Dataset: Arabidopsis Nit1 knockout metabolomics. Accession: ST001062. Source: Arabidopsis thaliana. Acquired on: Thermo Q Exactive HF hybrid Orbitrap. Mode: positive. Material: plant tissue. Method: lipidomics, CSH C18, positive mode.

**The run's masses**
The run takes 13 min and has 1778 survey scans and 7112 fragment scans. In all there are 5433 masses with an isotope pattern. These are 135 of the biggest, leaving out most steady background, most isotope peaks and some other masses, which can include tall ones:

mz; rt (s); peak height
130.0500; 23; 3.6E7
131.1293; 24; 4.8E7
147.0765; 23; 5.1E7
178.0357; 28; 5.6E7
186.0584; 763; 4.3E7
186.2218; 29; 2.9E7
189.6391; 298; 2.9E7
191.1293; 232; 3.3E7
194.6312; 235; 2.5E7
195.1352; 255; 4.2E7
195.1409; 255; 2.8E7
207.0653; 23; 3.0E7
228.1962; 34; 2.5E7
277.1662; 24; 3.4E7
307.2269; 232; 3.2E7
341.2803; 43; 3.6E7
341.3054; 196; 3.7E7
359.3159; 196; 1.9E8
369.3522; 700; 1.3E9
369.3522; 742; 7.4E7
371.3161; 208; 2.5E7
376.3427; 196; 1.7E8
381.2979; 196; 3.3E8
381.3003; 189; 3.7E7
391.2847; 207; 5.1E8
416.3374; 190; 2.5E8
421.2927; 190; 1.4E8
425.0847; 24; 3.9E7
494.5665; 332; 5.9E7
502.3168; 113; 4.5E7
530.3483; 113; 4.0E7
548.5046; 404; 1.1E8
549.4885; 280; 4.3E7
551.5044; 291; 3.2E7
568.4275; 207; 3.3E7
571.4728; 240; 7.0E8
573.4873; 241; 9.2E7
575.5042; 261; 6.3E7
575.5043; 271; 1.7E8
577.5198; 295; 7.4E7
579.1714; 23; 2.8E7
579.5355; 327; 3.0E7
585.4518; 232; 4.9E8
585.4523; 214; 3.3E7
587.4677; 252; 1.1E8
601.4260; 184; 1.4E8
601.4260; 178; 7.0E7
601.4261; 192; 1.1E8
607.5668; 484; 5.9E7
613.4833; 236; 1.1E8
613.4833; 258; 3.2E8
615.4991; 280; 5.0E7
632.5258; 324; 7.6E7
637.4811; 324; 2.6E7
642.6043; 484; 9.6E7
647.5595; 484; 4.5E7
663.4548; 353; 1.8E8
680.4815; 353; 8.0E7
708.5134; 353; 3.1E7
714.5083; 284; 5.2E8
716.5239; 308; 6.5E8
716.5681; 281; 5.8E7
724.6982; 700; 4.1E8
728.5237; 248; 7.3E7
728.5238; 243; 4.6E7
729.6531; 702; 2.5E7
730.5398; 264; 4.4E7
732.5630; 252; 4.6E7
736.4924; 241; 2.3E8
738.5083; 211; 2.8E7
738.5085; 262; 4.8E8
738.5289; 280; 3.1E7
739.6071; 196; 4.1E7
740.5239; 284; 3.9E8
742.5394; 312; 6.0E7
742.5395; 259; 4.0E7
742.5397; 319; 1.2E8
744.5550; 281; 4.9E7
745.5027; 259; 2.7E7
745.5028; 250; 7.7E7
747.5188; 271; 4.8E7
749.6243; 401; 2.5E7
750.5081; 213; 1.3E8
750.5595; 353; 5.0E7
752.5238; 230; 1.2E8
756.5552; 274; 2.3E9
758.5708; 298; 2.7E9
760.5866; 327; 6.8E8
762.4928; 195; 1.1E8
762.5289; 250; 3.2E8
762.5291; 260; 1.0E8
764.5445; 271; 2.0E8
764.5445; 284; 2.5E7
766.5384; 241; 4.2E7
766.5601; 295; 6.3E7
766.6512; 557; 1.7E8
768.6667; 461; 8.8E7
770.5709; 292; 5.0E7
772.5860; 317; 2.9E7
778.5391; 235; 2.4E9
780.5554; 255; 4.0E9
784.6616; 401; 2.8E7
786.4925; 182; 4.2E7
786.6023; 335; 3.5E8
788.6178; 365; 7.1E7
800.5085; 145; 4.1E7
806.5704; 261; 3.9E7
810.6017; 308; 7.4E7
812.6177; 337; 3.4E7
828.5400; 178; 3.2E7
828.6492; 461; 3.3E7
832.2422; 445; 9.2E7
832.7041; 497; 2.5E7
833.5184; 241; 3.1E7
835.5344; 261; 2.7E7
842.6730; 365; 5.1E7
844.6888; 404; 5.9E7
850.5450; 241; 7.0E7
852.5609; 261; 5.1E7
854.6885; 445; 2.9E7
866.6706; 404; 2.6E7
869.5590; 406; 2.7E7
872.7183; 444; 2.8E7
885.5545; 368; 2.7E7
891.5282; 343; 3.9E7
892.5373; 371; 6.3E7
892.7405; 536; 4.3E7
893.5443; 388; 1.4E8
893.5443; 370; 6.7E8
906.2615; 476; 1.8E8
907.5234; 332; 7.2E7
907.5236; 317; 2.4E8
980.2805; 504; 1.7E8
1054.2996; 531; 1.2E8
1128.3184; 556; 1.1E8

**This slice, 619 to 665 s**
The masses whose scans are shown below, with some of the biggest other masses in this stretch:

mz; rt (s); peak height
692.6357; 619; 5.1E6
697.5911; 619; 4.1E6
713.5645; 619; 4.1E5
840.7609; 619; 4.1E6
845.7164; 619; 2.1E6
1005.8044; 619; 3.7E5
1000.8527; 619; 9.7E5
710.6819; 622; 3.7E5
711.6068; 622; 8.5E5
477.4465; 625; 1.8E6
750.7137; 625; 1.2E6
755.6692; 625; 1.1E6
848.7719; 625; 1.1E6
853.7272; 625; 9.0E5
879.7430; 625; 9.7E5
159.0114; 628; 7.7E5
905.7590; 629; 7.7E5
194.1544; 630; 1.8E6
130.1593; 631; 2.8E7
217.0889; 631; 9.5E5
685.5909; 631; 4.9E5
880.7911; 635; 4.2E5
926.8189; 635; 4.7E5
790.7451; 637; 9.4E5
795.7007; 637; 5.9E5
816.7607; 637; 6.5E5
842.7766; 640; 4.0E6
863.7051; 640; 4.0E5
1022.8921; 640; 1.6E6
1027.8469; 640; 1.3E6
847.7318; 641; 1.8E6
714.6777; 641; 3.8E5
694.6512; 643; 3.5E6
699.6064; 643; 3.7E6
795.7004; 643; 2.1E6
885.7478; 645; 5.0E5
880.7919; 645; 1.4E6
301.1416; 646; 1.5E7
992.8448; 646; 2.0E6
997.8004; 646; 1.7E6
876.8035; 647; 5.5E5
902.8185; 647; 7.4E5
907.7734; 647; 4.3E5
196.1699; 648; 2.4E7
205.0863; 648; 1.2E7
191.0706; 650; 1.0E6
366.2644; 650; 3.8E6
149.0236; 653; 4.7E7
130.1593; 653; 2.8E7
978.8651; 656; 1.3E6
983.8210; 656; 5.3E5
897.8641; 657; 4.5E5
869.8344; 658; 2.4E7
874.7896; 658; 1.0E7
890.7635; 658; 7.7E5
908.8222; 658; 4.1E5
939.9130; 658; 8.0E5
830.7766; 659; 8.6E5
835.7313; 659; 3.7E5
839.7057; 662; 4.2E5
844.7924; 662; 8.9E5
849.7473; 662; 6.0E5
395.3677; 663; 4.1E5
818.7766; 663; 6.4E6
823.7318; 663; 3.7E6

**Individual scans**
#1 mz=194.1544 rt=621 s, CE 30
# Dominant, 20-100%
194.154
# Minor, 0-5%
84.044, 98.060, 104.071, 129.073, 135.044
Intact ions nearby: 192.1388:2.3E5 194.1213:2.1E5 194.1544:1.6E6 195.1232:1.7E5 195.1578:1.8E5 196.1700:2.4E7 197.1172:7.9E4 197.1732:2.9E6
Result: Ion formula probably C12H20NO+. The call may need more than this one scan.

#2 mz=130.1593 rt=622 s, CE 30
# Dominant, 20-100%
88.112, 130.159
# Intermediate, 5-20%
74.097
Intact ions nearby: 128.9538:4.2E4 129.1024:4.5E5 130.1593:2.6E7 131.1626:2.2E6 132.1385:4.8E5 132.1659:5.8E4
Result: Composition C8H20N+; not identified further. Likely class: Organonitrogen compounds.
Annotated peaks: m/z 130.159 precursor; m/z 88.112 C5H14N+ loss of C3H6; m/z 74.097 C4H12N+ loss of C4H8

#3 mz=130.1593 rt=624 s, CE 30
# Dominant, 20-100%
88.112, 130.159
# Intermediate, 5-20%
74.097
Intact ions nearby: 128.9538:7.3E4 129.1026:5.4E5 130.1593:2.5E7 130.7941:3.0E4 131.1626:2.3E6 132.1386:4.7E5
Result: Composition C8H20N+; not identified further. Likely class: Organonitrogen compounds.
Annotated peaks: m/z 130.159 precursor; m/z 88.112 C5H14N+ loss of C3H6; m/z 74.097 C4H12N+ loss of C4H8

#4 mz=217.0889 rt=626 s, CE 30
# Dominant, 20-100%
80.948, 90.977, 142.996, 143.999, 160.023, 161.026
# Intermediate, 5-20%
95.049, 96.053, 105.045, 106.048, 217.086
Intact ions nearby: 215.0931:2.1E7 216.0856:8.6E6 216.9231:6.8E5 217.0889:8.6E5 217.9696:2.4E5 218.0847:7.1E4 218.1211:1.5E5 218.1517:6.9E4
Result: Neutral losses: C4H8 to 161.026. Small ions: 95.049 C6H7O+. No formula scored well. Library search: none.

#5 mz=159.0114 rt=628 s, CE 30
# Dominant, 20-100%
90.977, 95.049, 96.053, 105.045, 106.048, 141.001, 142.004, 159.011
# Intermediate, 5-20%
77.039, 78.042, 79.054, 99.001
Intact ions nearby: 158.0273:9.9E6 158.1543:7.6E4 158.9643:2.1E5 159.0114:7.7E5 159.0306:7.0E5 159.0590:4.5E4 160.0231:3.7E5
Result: C6H6O3S, seen as [M+H]+; assigned to Benzenesulfonic acid, O=S(=O)(O)c1ccccc1. Much of the strong signal is not assigned to this ion. The spectrum may be mixed.

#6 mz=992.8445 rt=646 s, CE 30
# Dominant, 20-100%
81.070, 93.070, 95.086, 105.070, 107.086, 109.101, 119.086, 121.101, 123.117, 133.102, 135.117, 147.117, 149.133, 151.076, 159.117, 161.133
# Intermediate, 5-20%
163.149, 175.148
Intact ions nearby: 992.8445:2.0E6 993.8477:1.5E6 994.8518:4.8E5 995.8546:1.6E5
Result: Small ions: 163.149 C12H19+, 161.133 C12H17+, 159.117 C12H15+, 151.076 C9H11O2+, 149.133 C11H17+, 147.117 C11H15+, 135.117 C10H15+, 133.102 C10H13+, 123.117 C9H15+, 121.101 C9H13+, 119.086 C9H11+, 109.101 C8H13+, 107.086 C8H11+, 105.070 C8H9+, 95.086 C7H11+, 93.070 C7H9+, 81.070 C6H9+. No formula scored well. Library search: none.

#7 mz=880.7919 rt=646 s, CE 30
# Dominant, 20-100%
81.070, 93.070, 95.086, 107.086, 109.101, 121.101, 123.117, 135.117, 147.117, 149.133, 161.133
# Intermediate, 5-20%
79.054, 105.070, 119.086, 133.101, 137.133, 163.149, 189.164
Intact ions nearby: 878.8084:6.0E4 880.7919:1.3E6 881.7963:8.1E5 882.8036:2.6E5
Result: Small ions: 161.133 C12H17+, 149.133 C11H17+, 147.117 C11H15+, 137.133 C10H17+, 135.117 C10H15+, 133.101 C10H13+, 123.117 C9H15+, 121.101 C9H13+, 119.086 C9H11+, 109.101 C8H13+, 107.086 C8H11+, 105.070 C8H9+, 95.086 C7H11+, 93.070 C7H9+, 81.070 C6H9+, 79.054 C6H7+. No formula scored well. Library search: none.

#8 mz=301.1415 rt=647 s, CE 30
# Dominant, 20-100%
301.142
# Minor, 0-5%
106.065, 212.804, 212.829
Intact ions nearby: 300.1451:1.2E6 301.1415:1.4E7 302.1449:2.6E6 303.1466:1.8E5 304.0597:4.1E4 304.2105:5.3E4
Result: Ion formula probably C16H22NaO4+. A better scan would help confirm this.

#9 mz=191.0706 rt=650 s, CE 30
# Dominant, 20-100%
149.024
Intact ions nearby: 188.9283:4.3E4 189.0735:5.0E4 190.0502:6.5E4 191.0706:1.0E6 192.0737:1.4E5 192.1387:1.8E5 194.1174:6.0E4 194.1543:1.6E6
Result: Composition C11H11O3+; not identified further.
Candidates for C11H12O4 [M+H-H2O]+, with the chance of each: 0.30 2-propoxycarbonylbenzoic acid, CCCOC(=O)c1ccccc1C(=O)O; 0.70 not listed
Annotated peaks: m/z 149.024 C8H5O3+ loss of C3H6

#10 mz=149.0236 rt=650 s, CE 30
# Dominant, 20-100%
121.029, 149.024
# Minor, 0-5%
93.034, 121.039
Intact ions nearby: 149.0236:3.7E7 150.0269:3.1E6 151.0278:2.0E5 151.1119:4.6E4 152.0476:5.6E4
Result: Composition C8H5O3+; not identified further.
Annotated peaks: m/z 149.024 precursor; m/z 121.029 C7H5O2+ loss of CO; m/z 93.034 C6H5O+ loss of C2O2

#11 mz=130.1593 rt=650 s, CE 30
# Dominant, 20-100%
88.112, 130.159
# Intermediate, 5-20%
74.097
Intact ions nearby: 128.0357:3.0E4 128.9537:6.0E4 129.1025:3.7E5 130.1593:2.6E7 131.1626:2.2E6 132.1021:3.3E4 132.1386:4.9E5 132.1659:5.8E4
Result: Composition C8H20N+; not identified further. Likely class: Organonitrogen compounds.
Annotated peaks: m/z 130.159 precursor; m/z 88.112 C5H14N+ loss of C3H6; m/z 74.097 C4H12N+ loss of C4H8

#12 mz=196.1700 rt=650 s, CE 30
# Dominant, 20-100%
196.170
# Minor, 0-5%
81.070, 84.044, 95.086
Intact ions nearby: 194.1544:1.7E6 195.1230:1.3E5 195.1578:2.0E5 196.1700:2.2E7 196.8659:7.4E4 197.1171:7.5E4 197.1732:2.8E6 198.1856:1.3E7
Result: Composition C12H22NO+; not identified further.
Annotated peaks: m/z 196.170 precursor; m/z 95.086 C7H11+; m/z 84.044 C4H6NO+; m/z 81.070 C6H9+

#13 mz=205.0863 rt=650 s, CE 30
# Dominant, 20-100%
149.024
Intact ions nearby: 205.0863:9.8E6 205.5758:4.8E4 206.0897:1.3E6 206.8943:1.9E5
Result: Composition C12H13O3+; not identified further.
Annotated peaks: m/z 149.024 C8H5O3+ loss of C4H8

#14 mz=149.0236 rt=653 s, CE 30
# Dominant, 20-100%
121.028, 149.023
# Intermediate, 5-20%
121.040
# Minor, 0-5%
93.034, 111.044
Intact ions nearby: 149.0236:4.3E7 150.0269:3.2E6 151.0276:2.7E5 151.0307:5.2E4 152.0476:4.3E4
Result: Composition C8H5O3+; not identified further.
Annotated peaks: m/z 149.023 precursor; m/z 121.028 C7H5O2+ loss of CO; m/z 93.034 C6H5O+ loss of C2O2

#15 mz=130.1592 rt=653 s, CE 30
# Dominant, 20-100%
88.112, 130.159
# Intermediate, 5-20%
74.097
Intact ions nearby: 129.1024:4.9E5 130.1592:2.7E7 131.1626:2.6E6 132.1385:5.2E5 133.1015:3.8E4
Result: Composition C8H20N+; not identified further. Likely class: Organonitrogen compounds.
Annotated peaks: m/z 130.159 precursor; m/z 88.112 C5H14N+ loss of C3H6; m/z 74.097 C4H12N+ loss of C4H8

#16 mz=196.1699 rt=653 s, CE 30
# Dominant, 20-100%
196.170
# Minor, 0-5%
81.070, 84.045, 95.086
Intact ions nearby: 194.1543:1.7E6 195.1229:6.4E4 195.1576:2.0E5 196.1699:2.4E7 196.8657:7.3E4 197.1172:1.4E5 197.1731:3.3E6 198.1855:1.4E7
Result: Composition C12H22NO+; not identified further.
Annotated peaks: m/z 196.170 precursor; m/z 95.086 C7H11+; m/z 84.045 C4H6NO+; m/z 81.070 C6H9+

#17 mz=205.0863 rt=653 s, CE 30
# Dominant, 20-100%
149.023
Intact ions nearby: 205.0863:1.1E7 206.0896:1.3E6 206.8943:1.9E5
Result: Composition C12H13O3+; not identified further.
Annotated peaks: m/z 149.023 C8H5O3+ loss of C4H8

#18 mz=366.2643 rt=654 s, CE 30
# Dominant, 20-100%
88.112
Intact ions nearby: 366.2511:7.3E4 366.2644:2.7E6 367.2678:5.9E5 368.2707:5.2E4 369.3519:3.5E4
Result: Ion formula probably C21H36NO4+.
Annotated peaks: m/z 88.112 C5H14N+

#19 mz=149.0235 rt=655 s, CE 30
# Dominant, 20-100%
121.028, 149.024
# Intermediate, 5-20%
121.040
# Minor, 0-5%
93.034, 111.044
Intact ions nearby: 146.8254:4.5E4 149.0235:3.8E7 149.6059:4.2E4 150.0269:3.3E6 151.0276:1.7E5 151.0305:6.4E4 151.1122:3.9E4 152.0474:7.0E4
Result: Composition C8H5O3+; not identified further.
Annotated peaks: m/z 149.024 precursor; m/z 121.028 C7H5O2+ loss of CO; m/z 93.034 C6H5O+ loss of C2O2

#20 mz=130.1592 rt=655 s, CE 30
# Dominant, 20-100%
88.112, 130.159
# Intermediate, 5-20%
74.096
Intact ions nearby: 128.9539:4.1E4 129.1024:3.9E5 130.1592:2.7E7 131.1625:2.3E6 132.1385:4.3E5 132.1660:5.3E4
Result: Composition C8H20N+; not identified further. Likely class: Organonitrogen compounds.
Annotated peaks: m/z 130.159 precursor; m/z 88.112 C5H14N+ loss of C3H6; m/z 74.096 C4H12N+ loss of C4H8

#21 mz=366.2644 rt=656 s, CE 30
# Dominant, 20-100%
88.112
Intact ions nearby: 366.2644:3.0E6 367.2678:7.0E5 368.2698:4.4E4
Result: Composition C21H36NO4+; not identified further.
Annotated peaks: m/z 88.112 C5H14N+

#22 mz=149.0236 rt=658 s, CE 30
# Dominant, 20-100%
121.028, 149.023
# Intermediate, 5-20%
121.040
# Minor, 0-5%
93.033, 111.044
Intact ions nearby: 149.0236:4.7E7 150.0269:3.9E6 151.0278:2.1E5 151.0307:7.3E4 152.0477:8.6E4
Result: Composition C8H5O3+; not identified further.
Annotated peaks: m/z 149.023 precursor; m/z 121.028 C7H5O2+ loss of CO; m/z 93.033 C6H5O+ loss of C2O2

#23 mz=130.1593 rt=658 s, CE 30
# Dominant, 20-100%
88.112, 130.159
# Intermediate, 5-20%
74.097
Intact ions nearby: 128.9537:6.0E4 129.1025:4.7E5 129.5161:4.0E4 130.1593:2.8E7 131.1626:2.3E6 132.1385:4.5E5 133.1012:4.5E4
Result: Composition C8H20N+; not identified further. Likely class: Organonitrogen compounds.
Annotated peaks: m/z 130.159 precursor; m/z 88.112 C5H14N+ loss of C3H6; m/z 74.097 C4H12N+ loss of C4H8

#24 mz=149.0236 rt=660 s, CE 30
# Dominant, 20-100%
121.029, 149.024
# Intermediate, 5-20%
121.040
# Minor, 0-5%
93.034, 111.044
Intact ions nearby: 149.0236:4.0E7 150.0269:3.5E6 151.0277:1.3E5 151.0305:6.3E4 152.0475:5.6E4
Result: Composition C8H5O3+; not identified further.
Annotated peaks: m/z 149.024 precursor; m/z 121.029 C7H5O2+ loss of CO; m/z 93.034 C6H5O+ loss of C2O2

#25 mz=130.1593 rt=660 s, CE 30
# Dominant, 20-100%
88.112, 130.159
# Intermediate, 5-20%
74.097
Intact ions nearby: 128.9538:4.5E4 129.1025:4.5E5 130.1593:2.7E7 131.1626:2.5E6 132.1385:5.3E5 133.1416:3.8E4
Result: Composition C8H20N+; not identified further. Likely class: Organonitrogen compounds.
Annotated peaks: m/z 130.159 precursor; m/z 88.112 C5H14N+ loss of C3H6; m/z 74.097 C4H12N+ loss of C4H8

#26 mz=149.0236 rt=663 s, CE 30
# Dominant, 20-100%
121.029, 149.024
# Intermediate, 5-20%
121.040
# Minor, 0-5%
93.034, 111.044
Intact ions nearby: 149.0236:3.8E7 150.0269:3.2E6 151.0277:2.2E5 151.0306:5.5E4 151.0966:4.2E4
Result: Composition C8H5O3+; not identified further.
Annotated peaks: m/z 149.024 precursor; m/z 121.029 C7H5O2+ loss of CO; m/z 93.034 C6H5O+ loss of C2O2

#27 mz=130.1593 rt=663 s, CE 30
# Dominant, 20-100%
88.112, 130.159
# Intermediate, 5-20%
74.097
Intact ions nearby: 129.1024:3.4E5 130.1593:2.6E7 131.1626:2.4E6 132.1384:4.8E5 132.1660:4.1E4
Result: Composition C8H20N+; not identified further. Likely class: Organonitrogen compounds.
Annotated peaks: m/z 130.159 precursor; m/z 88.112 C5H14N+ loss of C3H6; m/z 74.097 C4H12N+ loss of C4H8

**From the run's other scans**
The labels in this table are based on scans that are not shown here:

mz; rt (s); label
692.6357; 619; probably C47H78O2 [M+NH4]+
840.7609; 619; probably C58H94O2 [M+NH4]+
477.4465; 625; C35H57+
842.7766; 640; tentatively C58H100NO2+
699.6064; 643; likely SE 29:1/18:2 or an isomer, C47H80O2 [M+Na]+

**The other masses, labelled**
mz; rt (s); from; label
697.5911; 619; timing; probably [M+Na]+ of the molecule that gives 692.6357 (C47H78O2)
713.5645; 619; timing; probably [M+K]+ of the molecule that gives 692.6357 (C47H78O2)
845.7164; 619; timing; probably [M+Na]+ of the molecule that gives 840.7609 (C58H94O2)
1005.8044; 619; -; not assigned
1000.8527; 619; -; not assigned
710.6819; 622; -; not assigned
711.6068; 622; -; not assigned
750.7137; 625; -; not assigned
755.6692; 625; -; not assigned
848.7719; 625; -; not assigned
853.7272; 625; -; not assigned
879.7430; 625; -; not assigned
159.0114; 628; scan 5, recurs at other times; likely Benzenesulfonic acid, C6H6O3S [M+H]+ (the spectrum may be mixed), usually a lab contaminant (perhaps background, or a peak's tail)
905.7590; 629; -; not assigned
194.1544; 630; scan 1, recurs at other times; tentatively C12H20NO+ (perhaps background, or a peak's tail)
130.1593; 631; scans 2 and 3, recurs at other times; C8H20N+ (perhaps background, or a peak's tail)
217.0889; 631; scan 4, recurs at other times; not assigned (perhaps background, or a peak's tail)
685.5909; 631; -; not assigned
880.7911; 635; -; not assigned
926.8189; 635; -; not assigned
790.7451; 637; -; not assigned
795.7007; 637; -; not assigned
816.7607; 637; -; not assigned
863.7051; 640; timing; probably [M+K]+ of the molecule that gives 842.7766 (tentatively C58H96O2)
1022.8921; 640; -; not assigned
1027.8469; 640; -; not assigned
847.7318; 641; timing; probably [M+Na]+ of the molecule that gives 842.7766 (tentatively C58H96O2)
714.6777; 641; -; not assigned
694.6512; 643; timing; probably [M+NH4]+ of the molecule that gives 699.6064 (likely SE 29:1/18:2 or an isomer)
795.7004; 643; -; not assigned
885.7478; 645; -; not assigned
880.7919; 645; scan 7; not assigned
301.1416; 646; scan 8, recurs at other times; tentatively C16H22NaO4+ (perhaps background, or a peak's tail)
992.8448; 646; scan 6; not assigned
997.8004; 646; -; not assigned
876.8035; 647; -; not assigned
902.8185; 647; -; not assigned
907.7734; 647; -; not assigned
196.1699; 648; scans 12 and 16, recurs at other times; C12H22NO+ (perhaps background, or a peak's tail)
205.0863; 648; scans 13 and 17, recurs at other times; C12H13O3+ (perhaps background, or a peak's tail)
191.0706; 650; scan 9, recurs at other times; C11H11O3+ (perhaps background, or a peak's tail)
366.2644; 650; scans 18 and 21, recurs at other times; tentatively C21H36NO4+ (perhaps background, or a peak's tail)
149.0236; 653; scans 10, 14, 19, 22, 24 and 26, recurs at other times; C8H5O3+ (perhaps background, or a peak's tail)
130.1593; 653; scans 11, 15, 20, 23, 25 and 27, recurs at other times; C8H20N+ (perhaps background, or a peak's tail)
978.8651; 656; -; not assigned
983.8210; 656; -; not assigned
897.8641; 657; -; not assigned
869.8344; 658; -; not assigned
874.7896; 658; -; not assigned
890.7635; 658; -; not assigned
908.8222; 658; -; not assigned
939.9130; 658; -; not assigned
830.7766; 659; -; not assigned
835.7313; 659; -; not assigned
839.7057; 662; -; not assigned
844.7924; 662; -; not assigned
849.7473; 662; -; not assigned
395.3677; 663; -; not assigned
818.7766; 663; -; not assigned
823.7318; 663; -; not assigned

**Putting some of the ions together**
- At 619 s, 3 masses probably come from one molecule, C47H78O2: 692.6357 [M+NH4]+, 697.5911 [M+Na]+ and 713.5645 [M+K]+.
- At 619 s, 2 masses probably come from one molecule, C58H94O2: 840.7609 [M+NH4]+ and 845.7164 [M+Na]+.
- At 640 s, 3 masses probably come from one molecule, C58H96O2: 842.7766 [M+NH4]+, 847.7318 [M+Na]+ and 863.7051 [M+K]+.
- At 643 s, 2 masses probably come from one molecule, likely SE 29:1/18:2 or an isomer (C47H80O2): 699.6064 [M+Na]+ and 694.6512 [M+NH4]+.